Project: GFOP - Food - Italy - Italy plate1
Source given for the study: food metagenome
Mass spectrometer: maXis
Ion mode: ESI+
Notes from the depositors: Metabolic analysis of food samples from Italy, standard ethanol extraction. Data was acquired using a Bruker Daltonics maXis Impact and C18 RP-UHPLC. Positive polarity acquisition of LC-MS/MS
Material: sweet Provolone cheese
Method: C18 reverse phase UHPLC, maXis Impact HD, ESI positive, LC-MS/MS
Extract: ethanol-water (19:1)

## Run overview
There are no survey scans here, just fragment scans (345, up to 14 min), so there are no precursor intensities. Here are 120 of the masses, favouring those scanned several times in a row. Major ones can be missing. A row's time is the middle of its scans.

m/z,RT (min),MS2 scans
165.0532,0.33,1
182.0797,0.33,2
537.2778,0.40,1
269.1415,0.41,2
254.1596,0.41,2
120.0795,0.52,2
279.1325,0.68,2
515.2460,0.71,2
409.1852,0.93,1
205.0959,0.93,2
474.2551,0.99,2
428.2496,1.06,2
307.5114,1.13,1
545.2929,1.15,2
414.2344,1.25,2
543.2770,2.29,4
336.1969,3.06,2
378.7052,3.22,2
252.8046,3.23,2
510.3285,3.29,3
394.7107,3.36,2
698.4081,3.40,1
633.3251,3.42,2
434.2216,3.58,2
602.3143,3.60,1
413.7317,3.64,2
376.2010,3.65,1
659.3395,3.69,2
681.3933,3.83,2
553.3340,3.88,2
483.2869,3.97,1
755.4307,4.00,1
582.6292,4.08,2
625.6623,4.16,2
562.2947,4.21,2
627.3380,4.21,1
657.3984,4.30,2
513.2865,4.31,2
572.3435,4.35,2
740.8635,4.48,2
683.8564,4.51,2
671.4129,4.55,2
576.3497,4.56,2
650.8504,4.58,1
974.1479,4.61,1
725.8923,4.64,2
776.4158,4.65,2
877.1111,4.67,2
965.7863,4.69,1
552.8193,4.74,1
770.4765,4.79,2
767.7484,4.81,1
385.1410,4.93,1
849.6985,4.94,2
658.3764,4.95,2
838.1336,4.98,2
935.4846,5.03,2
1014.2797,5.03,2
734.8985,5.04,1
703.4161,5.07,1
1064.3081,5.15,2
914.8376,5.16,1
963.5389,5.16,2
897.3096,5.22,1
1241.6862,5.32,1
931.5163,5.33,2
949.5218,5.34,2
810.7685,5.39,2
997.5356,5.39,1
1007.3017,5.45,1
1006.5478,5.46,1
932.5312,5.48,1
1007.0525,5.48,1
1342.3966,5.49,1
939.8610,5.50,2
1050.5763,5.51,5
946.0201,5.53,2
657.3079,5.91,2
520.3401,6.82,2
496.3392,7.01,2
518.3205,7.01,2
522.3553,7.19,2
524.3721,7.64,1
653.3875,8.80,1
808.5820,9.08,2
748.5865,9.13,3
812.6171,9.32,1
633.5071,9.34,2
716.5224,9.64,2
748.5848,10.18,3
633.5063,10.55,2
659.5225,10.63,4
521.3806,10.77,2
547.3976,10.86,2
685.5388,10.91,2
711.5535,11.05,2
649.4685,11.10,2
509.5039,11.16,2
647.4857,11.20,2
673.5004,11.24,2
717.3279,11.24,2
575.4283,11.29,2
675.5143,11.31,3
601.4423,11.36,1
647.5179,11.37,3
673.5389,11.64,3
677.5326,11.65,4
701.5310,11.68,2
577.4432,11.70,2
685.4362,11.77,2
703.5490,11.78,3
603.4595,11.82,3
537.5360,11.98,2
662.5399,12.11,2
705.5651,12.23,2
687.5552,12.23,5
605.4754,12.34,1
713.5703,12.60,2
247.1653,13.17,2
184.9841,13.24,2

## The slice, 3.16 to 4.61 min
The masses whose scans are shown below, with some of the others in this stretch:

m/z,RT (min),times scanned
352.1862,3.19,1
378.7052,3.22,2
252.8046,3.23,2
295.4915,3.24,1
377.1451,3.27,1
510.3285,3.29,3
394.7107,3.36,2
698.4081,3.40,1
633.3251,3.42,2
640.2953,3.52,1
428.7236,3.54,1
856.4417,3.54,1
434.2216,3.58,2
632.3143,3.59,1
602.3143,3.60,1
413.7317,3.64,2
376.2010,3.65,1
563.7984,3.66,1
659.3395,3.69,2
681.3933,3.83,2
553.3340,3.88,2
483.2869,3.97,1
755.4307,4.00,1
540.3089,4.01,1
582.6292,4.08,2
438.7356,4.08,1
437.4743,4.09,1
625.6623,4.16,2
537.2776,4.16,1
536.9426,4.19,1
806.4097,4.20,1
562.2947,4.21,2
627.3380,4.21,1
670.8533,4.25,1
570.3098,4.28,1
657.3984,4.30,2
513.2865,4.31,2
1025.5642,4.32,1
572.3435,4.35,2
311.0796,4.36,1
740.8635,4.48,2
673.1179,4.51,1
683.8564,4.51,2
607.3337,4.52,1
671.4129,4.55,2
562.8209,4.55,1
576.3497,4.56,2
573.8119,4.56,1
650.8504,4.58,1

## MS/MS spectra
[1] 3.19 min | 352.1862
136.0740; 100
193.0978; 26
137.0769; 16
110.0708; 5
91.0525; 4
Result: Ion C17H26N3O5+, likely [M+H]+ of C17H25N3O5; structure open.
Peaks:
193.0978: C15H13+
136.0740: C8H10NO+
110.0708: C5H8N3+
91.0525: C7H7+
Chance of each structure for C17H25N3O5 [M+H]+:
Gly-Tyr-Ile, CCC(C)C(NC(=O)C(Cc1ccc(O)cc1)NC(=O)CN)C(=O)O 0.11
none of these 0.89

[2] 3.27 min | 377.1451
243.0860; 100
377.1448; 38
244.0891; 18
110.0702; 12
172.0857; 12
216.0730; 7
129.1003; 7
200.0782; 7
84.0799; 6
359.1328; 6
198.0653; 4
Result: C17H20N4O6, [M+H]+: Riboflavin or an isomer (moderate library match). Cc1cc2nc3c(=O)[nH]c(=O)nc-3n(CC(O)C(O)C(O)CO)c2cc1C. (Organoheterocyclic compounds / Pteridines and derivatives).
Peaks:
377.1448: precursor
359.1328: C17H19N4O5+ (loss of H2O)
200.0782: C11H10N3O+ (loss of C6H11NO5)
198.0653: C11H8N3O+ (loss of C6H13NO5)
172.0857: C10H10N3+

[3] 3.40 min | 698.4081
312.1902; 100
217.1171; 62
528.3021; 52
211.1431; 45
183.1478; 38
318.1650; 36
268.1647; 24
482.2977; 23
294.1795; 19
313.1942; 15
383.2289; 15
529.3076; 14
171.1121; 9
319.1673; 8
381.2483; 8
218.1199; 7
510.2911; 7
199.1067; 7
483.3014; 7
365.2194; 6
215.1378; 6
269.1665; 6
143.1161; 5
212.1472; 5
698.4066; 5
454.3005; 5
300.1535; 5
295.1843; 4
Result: Ion C32H56N7O10+, likely [M+H]+ of C32H55N7O10; structure open. Likely class: Polypeptides.
Peaks:
698.4066: precursor
215.1378: C10H19N2O3+
211.1431: C11H19N2O2+
199.1067: C9H15N2O3+
183.1478: C10H19N2O+
171.1121: C8H15N2O2+
143.1161: C7H15N2O+

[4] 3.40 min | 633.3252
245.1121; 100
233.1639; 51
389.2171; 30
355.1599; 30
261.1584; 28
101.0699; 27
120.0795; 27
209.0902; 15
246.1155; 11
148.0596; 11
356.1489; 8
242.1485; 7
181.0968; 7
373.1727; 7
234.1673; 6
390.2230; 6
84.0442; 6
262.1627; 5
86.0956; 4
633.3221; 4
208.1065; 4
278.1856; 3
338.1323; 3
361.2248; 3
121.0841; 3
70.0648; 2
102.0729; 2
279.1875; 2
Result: Ion C30H45N6O9+, likely [M+H]+ of C30H44N6O9; structure open. Likely class: Polypeptides.
Peaks:
633.3221: precursor
373.1727: C20H25N2O5+
356.1489: C20H22NO5+
242.1485: C11H20N3O3+
233.1639: C14H21N2O+
209.0902: C10H13N2O3+
181.0968: C9H13N2O2+
120.0795: C8H10N+
101.0699: C4H9N2O+
86.0956: C5H12N+
84.0442: C4H6NO+
Chance of each structure for C30H44N6O9 [M+H]+:
CC(C)CC(NC(=O)C(N)Cc1ccccc1)C(=O)NC(CCC(N)=O)C(=O)N1CCCC1C(=O)NC(CCC(=O)O)C(=O)O (in silico) 0.10
CCC(C)C(NC(=O)C(N)Cc1ccccc1)C(=O)NC(CCC(N)=O)C(=O)N1CCCC1C(=O)NC(CCC(=O)O)C(=O)O (in silico) 0.03
none of these 0.87

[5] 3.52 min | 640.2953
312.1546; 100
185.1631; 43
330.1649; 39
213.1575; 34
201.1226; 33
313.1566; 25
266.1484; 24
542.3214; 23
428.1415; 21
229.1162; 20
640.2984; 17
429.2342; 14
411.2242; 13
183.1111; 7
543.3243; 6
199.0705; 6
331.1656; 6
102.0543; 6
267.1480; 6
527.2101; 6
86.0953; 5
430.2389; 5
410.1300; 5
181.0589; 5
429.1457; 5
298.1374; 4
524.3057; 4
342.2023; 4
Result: Ion C25H47N5O12P+, likely [M+H]+ of C25H46N5O12P; structure open. Likely class: Carboxylic acids and derivatives.
Peaks:
428.1415: C14H27N3O10P+
213.1575: C11H21N2O2+
185.1631: C10H21N2O+
102.0543: C4H8NO2+
86.0953: C5H12N+

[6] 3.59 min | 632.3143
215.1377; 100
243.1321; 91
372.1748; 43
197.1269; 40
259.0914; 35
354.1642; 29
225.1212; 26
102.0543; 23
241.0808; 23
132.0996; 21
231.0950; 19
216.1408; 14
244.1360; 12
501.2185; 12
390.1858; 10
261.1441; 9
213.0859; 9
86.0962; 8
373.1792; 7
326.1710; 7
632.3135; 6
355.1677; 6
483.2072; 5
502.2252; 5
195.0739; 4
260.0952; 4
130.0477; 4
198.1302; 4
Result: Ion C27H46N5O12+, likely [M+H]+ of C27H45N5O12; structure open. Likely class: Carboxylic acids and derivatives.
Peaks:
632.3135: precursor
372.1748: C16H26N3O7+
354.1642: C16H24N3O6+
243.1321: C11H19N2O4+
241.0808: C10H13N2O5+
231.0950: C9H15N2O5+
225.1212: C11H17N2O3+
215.1377: C10H19N2O3+
213.0859: C9H13N2O4+
197.1269: C10H17N2O2+
195.0739: C9H11N2O3+
132.0996: C6H14NO2+
130.0477: C5H8NO3+
102.0543: C4H8NO2+
86.0962: C5H12N+

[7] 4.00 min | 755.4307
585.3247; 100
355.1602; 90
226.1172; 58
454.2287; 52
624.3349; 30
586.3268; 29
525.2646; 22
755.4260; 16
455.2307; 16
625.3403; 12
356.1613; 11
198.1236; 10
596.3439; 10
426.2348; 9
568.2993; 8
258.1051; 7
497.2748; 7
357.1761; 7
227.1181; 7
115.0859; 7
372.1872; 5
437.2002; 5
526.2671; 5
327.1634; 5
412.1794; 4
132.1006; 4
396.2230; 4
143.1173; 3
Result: Ion C34H59N8O11+, likely [M+H]+ of C34H58N8O11; structure open.
Peaks:
755.4260: precursor
226.1172: C10H16N3O3+
132.1006: C6H14NO2+
115.0859: C5H11N2O+

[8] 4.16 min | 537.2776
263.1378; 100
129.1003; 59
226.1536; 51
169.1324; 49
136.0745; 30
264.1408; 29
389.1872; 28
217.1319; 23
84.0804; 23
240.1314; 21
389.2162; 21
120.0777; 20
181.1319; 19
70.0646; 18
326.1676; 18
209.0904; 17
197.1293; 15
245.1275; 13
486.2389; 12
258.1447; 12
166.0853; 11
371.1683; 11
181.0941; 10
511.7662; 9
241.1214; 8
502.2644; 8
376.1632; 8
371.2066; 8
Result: By mass alone: 84.0804 C5H10N+, 70.0646 C4H8N+. Possible markers: 84.0804 (lysine or pipecolate immonium), 70.0646 (proline immonium). No formula scored well. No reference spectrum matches.

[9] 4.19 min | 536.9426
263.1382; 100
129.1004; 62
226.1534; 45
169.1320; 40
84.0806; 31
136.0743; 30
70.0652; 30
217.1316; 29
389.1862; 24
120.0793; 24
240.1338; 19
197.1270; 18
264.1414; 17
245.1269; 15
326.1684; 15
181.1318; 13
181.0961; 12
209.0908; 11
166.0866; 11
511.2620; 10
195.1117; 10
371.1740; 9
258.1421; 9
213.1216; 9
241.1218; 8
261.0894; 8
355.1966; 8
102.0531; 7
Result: By mass alone: 102.0531 C4H8NO2+, 84.0806 C5H10N+, 70.0652 C4H8N+. Possible markers: 84.0806 (lysine or pipecolate immonium), 70.0652 (proline immonium). No formula scored well. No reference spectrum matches.

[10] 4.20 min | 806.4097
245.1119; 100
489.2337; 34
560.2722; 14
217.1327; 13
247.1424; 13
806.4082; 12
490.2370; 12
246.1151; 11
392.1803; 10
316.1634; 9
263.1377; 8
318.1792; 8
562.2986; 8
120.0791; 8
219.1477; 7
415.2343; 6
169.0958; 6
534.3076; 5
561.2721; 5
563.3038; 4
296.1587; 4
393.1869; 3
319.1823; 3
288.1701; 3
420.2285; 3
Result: Tentatively CC(NC(=O)C(NC(=O)C(N)Cc1ccccc1)C(C)C)C(=O)N1CCCC1C(=O)NC(Cc1ccccc1)C(=O)N1CCCC1C(=O)NC(CCC(=O)O)C(=O)O or a related isomer (C41H55N7O10, [M+H]+). Likely class: Carboxylic acids and derivatives.
Peaks:
806.4082: precursor
247.1424: C14H19N2O2+
219.1477: C13H19N2O+
217.1327: C13H17N2O+
169.0958: C8H13N2O2+
120.0791: C8H10N+

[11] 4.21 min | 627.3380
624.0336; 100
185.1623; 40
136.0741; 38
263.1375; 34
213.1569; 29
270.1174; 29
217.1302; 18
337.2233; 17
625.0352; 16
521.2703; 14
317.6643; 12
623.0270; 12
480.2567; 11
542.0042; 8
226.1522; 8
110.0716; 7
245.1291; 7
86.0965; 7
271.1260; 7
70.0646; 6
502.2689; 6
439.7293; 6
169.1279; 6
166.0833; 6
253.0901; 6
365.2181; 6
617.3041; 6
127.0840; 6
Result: Best ion formula, uncertain: C30H52NaO12+. A better scan would help confirm this. Some main peaks are unassigned, so the spectrum may be mixed.

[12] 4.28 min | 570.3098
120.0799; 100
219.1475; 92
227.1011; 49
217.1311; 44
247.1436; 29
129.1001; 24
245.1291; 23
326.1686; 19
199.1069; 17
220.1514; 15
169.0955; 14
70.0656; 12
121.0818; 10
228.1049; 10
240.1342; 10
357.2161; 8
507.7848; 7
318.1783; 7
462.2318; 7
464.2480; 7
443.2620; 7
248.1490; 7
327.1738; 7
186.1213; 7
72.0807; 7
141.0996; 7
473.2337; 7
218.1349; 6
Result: By mass alone: 72.0807 C4H10N+, 70.0656 C4H8N+. No formula scored well. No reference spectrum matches.

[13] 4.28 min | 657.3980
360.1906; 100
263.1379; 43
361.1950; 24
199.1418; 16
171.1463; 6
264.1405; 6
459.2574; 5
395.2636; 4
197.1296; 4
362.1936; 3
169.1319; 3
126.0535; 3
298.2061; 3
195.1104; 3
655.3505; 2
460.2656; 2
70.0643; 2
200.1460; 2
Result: Likely CC(C)C(N)C(=O)NC(C(=O)NC(C(=O)N1CCCC1C(=O)N1CCCC1C(=O)NC(Cc1ccccc1)C(=O)O)C(C)C)C(C)C or a close isomer (C34H52N6O7, [M+H]+). Likely class: Polypeptides.
Peaks:
459.2574: C24H35N4O5+ (loss of C10H18N2O2)
199.1418: C10H19N2O2+
197.1296: C15H17+

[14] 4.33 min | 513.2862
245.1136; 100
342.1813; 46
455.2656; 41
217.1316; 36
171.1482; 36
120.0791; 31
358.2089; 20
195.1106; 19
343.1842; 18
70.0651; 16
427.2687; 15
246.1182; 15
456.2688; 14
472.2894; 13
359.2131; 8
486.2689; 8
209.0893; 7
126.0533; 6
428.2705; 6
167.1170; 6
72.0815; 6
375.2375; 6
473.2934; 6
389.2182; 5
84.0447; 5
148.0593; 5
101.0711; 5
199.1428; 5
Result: Best ion formula, uncertain: C26H37N6O5+. The call may need more than this one scan.
Peaks:
486.2689: C25H36N5O5+ (loss of HCN)
455.2656: C25H35N4O4+ (loss of CH2N2O)
427.2687: C24H35N4O3+ (loss of C2H2N2O2)
217.1316: C13H17N2O+
209.0893: C10H13N2O3+
199.1428: C10H19N2O2+
195.1106: C10H15N2O2+
171.1482: C9H19N2O+
167.1170: C9H15N2O+
126.0533: C6H8NO2+
120.0791: C8H10N+
101.0711: C4H9N2O+
84.0447: C4H6NO+
72.0815: C4H10N+
70.0651: C4H8N+
Chance of each structure for C26H36N6O5 [M+H]+:
Angiotensin I/II (5-8), CCC(C)C(N)C(=O)NC(Cc1cnc[nH]1)C(=O)N1CCCC1C(=O)NC(Cc1ccccc1)C(=O)O 0.29
CC(C)CC(N)C(=O)NC(Cc1cnc[nH]1)C(=O)N1CCCC1C(=O)NC(Cc1ccccc1)C(=O)O (in silico) 0.03
none of these 0.68

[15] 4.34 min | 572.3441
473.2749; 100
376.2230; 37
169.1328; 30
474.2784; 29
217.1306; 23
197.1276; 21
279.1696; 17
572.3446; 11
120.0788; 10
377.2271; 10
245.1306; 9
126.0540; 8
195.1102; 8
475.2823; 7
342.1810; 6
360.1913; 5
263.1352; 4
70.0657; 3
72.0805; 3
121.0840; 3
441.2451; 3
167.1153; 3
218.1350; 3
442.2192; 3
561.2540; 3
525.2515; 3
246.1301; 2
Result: Tentatively CC(C)CC(NC(=O)C(Cc1ccccc1)NC(=O)C1CCCN1C(=O)C1CCCN1C(=O)C(N)C(C)C)C(=O)O or a related isomer (C30H45N5O6, [M+H]+). Likely class: Polypeptides.
Peaks:
572.3446: precursor
473.2749: C25H37N4O5+ (loss of C5H9NO)
360.1913: C19H26N3O4+
342.1810: C19H24N3O3+
245.1306: C19H17+
217.1306: C13H17N2O+
197.1276: C10H17N2O2+
195.1102: C10H15N2O2+
169.1328: C9H17N2O+
126.0540: C6H8NO2+
120.0788: C8H10N+

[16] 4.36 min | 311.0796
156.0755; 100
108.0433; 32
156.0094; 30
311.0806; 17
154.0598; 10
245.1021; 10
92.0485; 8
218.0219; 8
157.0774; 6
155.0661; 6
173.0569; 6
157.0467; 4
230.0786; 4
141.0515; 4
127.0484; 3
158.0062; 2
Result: Likely Sulfadimethoxine, COc1cc(NS(=O)(=O)c2ccc(N)cc2)nc(OC)n1 (C12H14N4O4S, [M+H]+). Likely class: Benzene and substituted derivatives.
Peaks:
311.0806: precursor
245.1021: C12H13N4O2+ (loss of H2O2S)
218.0219: C6H8N3O4S+ (loss of C6H7N)
156.0755: C6H10N3O2+ (loss of C6H5NO2S)
156.0094: C6H6NO2S+ (loss of C6H9N3O2)
154.0598: C6H8N3O2+ (loss of C6H7NO2S)
108.0433: C6H6NO+
92.0485: C6H6N+
Chance of each structure for C12H14N4O4S [M+H]+:
Sulfadimethoxine, COc1cc(NS(=O)(=O)c2ccc(N)cc2)nc(OC)n1 0.79
sulphamoprine, COc1cc(OC)nc(NS(=O)(=O)c2ccc(N)cc2)n1 0.09
Sulfadoxine, COc1ncnc(NS(=O)(=O)c2ccc(N)cc2)c1OC 0.05
none of these 0.07

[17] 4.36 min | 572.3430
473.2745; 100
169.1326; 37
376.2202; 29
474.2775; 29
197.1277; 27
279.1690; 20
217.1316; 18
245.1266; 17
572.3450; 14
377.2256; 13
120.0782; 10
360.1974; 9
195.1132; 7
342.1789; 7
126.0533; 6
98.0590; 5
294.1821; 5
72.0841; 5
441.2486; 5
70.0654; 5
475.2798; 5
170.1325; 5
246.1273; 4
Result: Tentatively CC(C)CC(NC(=O)C(Cc1ccccc1)NC(=O)C1CCCN1C(=O)C1CCCN1C(=O)C(N)C(C)C)C(=O)O or a related isomer (C30H45N5O6, [M+H]+). Likely class: Polypeptides.
Peaks:
572.3450: precursor
473.2745: C25H37N4O5+ (loss of C5H9NO)
360.1974: C18H26N5O3+
342.1789: C19H24N3O3+
294.1821: C20H24NO+
245.1266: C14H17N2O2+
217.1316: C13H17N2O+
197.1277: C10H17N2O2+
195.1132: C15H15+
169.1326: C9H17N2O+
126.0533: C6H8NO2+
120.0782: C8H10N+
98.0590: C5H8NO+
70.0654: C4H8N+

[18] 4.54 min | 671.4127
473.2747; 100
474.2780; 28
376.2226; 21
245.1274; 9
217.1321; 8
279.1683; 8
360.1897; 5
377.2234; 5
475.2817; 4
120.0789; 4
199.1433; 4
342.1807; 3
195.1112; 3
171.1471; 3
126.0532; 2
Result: Tentatively CC(C)CC(NC(=O)C(Cc1ccccc1)NC(=O)C1CCCN1C(=O)C1CCCN1C(=O)C(NC(=O)C(N)C(C)C)C(C)C)C(=O)O or a related isomer (C35H54N6O7, [M+H]+). Likely class: Polypeptides.
Peaks:
473.2747: C25H37N4O5+ (loss of C10H18N2O2)
279.1683: C15H23N2O3+
217.1321: C13H17N2O+

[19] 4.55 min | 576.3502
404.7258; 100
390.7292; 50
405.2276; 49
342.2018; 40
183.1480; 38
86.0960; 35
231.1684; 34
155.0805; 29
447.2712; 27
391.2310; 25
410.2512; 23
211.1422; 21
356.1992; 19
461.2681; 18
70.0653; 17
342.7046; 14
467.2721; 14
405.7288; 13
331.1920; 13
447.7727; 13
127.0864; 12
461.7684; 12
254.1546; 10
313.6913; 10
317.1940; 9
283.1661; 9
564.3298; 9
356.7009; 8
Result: Best ion formula, uncertain: C28H46N7O6+. The call may need more than this one scan.
Peaks:
467.2721: C25H35N6O3+
461.2681: C24H37N4O5+ (loss of C4H9N3O)
331.1920: C14H27N4O5+
231.1684: C11H23N2O3+
211.1422: C11H19N2O2+
183.1480: C10H19N2O+
155.0805: C7H11N2O2+
127.0864: C6H11N2O+
86.0960: C5H12N+
70.0653: C4H8N+

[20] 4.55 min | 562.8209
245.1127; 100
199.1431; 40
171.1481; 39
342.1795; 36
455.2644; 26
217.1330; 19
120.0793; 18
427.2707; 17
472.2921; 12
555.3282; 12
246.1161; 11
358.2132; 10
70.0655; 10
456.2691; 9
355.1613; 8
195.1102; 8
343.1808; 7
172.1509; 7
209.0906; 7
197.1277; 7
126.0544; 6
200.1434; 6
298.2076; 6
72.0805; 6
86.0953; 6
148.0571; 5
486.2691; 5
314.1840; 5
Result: By mass alone: 86.0953 C5H12N+, 72.0805 C4H10N+, 70.0655 C4H8N+. No formula scored well. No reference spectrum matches.

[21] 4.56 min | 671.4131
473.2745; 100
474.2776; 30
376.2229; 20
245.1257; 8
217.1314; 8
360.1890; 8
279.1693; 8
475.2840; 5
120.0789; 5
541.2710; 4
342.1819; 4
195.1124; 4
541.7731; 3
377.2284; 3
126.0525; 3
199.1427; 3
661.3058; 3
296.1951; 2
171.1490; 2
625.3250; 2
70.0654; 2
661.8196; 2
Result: Tentatively CC(C)CC(NC(=O)C(Cc1ccccc1)NC(=O)C1CCCN1C(=O)C1CCCN1C(=O)C(NC(=O)C(N)C(C)C)C(C)C)C(=O)O or a related isomer (C35H54N6O7, [M+H]+). Likely class: Polypeptides.
Peaks:
541.2710: C27H37N6O6+ (loss of C8H18O)
473.2745: C25H37N4O5+ (loss of C10H18N2O2)
342.1819: C24H24NO+
245.1257: C14H17N2O2+
217.1314: C13H17N2O+
120.0789: C8H10N+

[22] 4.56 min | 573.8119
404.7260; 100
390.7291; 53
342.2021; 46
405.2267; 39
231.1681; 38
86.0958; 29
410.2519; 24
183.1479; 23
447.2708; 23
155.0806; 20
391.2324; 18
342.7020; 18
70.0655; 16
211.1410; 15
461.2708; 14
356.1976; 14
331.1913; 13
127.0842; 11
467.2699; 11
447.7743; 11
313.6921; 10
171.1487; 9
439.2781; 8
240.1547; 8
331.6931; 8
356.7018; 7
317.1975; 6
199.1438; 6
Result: By mass alone: 86.0958 C5H12N+, 70.0655 C4H8N+. Possible markers: 86.0958 (leucine or isoleucine immonium), 70.0655 (proline immonium). No formula scored well. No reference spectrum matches.

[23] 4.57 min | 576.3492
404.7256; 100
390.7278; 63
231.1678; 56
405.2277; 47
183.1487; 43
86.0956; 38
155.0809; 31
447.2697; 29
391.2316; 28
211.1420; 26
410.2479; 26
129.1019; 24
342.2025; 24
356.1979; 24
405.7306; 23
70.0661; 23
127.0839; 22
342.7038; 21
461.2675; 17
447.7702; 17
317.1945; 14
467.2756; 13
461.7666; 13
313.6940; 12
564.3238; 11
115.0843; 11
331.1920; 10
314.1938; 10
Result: By mass alone: 115.0843 C5H11N2O+, 86.0956 C5H12N+, 70.0661 C4H8N+. Possible markers: 86.0956 (leucine or isoleucine immonium), 70.0661 (proline immonium). No formula scored well. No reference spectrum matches.

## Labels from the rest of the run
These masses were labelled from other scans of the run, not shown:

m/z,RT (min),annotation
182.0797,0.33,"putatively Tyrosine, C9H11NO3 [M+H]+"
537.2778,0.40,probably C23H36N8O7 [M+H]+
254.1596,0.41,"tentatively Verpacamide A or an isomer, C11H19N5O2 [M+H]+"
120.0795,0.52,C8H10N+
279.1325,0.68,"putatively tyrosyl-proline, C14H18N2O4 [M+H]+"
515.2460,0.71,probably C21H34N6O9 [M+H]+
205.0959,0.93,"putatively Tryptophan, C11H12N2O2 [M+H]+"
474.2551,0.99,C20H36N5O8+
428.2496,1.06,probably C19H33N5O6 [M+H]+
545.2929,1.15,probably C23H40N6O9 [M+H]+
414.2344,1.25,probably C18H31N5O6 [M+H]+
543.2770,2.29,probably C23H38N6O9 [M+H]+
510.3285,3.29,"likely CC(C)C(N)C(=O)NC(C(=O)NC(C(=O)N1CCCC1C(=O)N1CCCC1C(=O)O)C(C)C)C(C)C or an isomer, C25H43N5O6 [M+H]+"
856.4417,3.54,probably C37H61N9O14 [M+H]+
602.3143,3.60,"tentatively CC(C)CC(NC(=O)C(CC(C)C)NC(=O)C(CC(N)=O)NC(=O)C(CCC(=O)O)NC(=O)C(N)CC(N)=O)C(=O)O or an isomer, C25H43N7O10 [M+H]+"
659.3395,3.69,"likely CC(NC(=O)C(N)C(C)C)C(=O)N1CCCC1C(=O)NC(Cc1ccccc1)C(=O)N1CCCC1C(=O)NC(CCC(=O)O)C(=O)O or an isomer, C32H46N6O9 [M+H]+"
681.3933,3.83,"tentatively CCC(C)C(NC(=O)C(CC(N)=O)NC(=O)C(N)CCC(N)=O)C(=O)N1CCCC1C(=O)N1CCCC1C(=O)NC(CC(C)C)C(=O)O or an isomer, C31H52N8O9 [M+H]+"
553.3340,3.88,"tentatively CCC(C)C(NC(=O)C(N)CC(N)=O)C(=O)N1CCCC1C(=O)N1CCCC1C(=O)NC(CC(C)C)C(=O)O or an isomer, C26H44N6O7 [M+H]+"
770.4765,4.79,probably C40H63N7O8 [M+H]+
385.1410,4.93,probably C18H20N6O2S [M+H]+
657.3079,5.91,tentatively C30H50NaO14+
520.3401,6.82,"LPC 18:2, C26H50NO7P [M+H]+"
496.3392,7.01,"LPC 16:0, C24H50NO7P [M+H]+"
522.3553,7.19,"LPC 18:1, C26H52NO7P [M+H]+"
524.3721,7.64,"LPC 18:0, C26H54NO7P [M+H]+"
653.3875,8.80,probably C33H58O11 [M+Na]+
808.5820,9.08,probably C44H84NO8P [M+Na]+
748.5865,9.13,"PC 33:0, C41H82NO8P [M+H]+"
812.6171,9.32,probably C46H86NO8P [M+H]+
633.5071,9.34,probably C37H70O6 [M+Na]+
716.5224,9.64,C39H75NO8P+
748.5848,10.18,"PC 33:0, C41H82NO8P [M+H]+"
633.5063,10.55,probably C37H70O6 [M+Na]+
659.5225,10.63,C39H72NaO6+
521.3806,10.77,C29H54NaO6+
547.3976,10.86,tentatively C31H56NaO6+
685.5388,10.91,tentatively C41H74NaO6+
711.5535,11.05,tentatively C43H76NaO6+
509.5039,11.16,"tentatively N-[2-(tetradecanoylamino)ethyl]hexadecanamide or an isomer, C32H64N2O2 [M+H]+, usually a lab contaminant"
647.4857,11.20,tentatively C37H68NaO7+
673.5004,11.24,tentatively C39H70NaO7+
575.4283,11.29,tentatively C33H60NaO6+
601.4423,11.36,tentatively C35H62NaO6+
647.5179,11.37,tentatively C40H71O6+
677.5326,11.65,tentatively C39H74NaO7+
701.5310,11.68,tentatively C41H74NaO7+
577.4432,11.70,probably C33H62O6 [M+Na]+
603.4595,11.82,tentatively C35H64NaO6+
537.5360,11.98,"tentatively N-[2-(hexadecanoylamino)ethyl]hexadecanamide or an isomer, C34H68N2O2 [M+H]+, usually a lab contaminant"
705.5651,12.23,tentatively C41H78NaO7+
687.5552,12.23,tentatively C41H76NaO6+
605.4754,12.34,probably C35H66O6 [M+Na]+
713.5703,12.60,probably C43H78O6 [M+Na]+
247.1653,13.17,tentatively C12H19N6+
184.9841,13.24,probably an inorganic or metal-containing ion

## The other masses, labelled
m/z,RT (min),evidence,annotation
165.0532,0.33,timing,probably [M+H-NH3]+ of the molecule that gives 182.0797 (putatively Tyrosine)
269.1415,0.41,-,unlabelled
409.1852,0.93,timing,probably [2M+H]+ of the molecule that gives 205.0959 (putatively Tryptophan)
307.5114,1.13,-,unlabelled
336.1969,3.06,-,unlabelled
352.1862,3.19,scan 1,probably C17H25N3O5 [M+H]+
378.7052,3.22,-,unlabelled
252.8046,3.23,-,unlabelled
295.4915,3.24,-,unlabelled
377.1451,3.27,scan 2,"tentatively Riboflavin or an isomer, C17H20N4O6 [M+H]+"
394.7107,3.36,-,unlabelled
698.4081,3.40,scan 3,probably C32H55N7O10 [M+H]+
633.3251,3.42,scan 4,probably C30H44N6O9 [M+H]+
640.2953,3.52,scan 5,probably C25H46N5O12P [M+H]+
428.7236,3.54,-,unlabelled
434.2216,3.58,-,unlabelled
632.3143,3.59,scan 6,probably C27H45N5O12 [M+H]+
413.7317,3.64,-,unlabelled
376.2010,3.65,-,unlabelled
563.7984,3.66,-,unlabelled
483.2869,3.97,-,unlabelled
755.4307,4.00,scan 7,probably C34H58N8O11 [M+H]+
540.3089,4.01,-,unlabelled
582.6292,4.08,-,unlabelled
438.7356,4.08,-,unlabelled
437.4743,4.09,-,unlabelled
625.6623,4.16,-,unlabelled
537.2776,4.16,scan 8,unlabelled
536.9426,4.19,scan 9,unlabelled
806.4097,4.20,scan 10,"tentatively CC(NC(=O)C(NC(=O)C(N)Cc1ccccc1)C(C)C)C(=O)N1CCCC1C(=O)NC(Cc1ccccc1)C(=O)N1CCCC1C(=O)NC(CCC(=O)O)C(=O)O or an isomer, C41H55N7O10 [M+H]+"
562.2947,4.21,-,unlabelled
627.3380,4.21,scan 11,tentatively C30H52NaO12+ (the spectrum may be mixed)
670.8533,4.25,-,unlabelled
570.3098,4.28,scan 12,unlabelled
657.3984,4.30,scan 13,"likely CC(C)C(N)C(=O)NC(C(=O)NC(C(=O)N1CCCC1C(=O)N1CCCC1C(=O)NC(Cc1ccccc1)C(=O)O)C(C)C)C(C)C or an isomer, C34H52N6O7 [M+H]+"
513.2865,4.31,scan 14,tentatively C26H37N6O5+
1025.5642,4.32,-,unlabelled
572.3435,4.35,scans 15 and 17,"tentatively CC(C)CC(NC(=O)C(Cc1ccccc1)NC(=O)C1CCCN1C(=O)C1CCCN1C(=O)C(N)C(C)C)C(=O)O or an isomer, C30H45N5O6 [M+H]+"
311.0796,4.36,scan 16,"likely Sulfadimethoxine, C12H14N4O4S [M+H]+, often an added standard"
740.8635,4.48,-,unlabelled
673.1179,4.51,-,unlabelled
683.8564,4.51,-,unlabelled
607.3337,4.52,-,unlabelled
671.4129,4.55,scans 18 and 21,"tentatively CC(C)CC(NC(=O)C(Cc1ccccc1)NC(=O)C1CCCN1C(=O)C1CCCN1C(=O)C(NC(=O)C(N)C(C)C)C(C)C)C(=O)O or an isomer, C35H54N6O7 [M+H]+"
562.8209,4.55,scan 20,unlabelled
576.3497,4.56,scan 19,tentatively C28H46N7O6+
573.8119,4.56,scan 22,unlabelled
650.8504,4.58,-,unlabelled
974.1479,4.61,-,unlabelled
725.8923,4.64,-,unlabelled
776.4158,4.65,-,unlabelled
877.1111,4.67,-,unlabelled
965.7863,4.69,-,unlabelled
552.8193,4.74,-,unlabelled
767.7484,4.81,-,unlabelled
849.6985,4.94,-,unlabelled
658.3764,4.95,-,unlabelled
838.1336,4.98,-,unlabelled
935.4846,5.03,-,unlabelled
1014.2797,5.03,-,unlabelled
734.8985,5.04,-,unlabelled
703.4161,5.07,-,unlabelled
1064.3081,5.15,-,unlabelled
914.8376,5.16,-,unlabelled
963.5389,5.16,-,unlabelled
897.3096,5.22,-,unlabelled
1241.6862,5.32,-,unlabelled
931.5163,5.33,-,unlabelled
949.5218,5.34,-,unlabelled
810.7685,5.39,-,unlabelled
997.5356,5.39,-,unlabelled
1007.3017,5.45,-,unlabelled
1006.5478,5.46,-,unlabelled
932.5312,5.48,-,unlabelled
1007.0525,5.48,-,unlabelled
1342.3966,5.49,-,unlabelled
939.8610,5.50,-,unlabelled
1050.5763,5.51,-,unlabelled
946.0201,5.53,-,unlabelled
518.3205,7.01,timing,probably [M+Na]+ of the molecule that gives 496.3392 (LPC 16:0)
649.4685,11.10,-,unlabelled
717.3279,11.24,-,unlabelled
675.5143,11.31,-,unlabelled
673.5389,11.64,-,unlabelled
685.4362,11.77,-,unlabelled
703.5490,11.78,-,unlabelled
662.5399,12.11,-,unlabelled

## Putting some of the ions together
- At 0.33 min, 2 masses probably come from one molecule, putatively Tyrosine (C9H11NO3): 182.0797 [M+H]+ and 165.0532 [M+H-NH3]+.
- At 0.93 min, 2 masses probably come from one molecule, putatively Tryptophan (C11H12N2O2): 205.0959 [M+H]+ and 409.1852 [2M+H]+.
- At 7.01 min, 2 masses probably come from one molecule, LPC 16:0 (C24H50NO7P): 496.3392 [M+H]+ and 518.3205 [M+Na]+.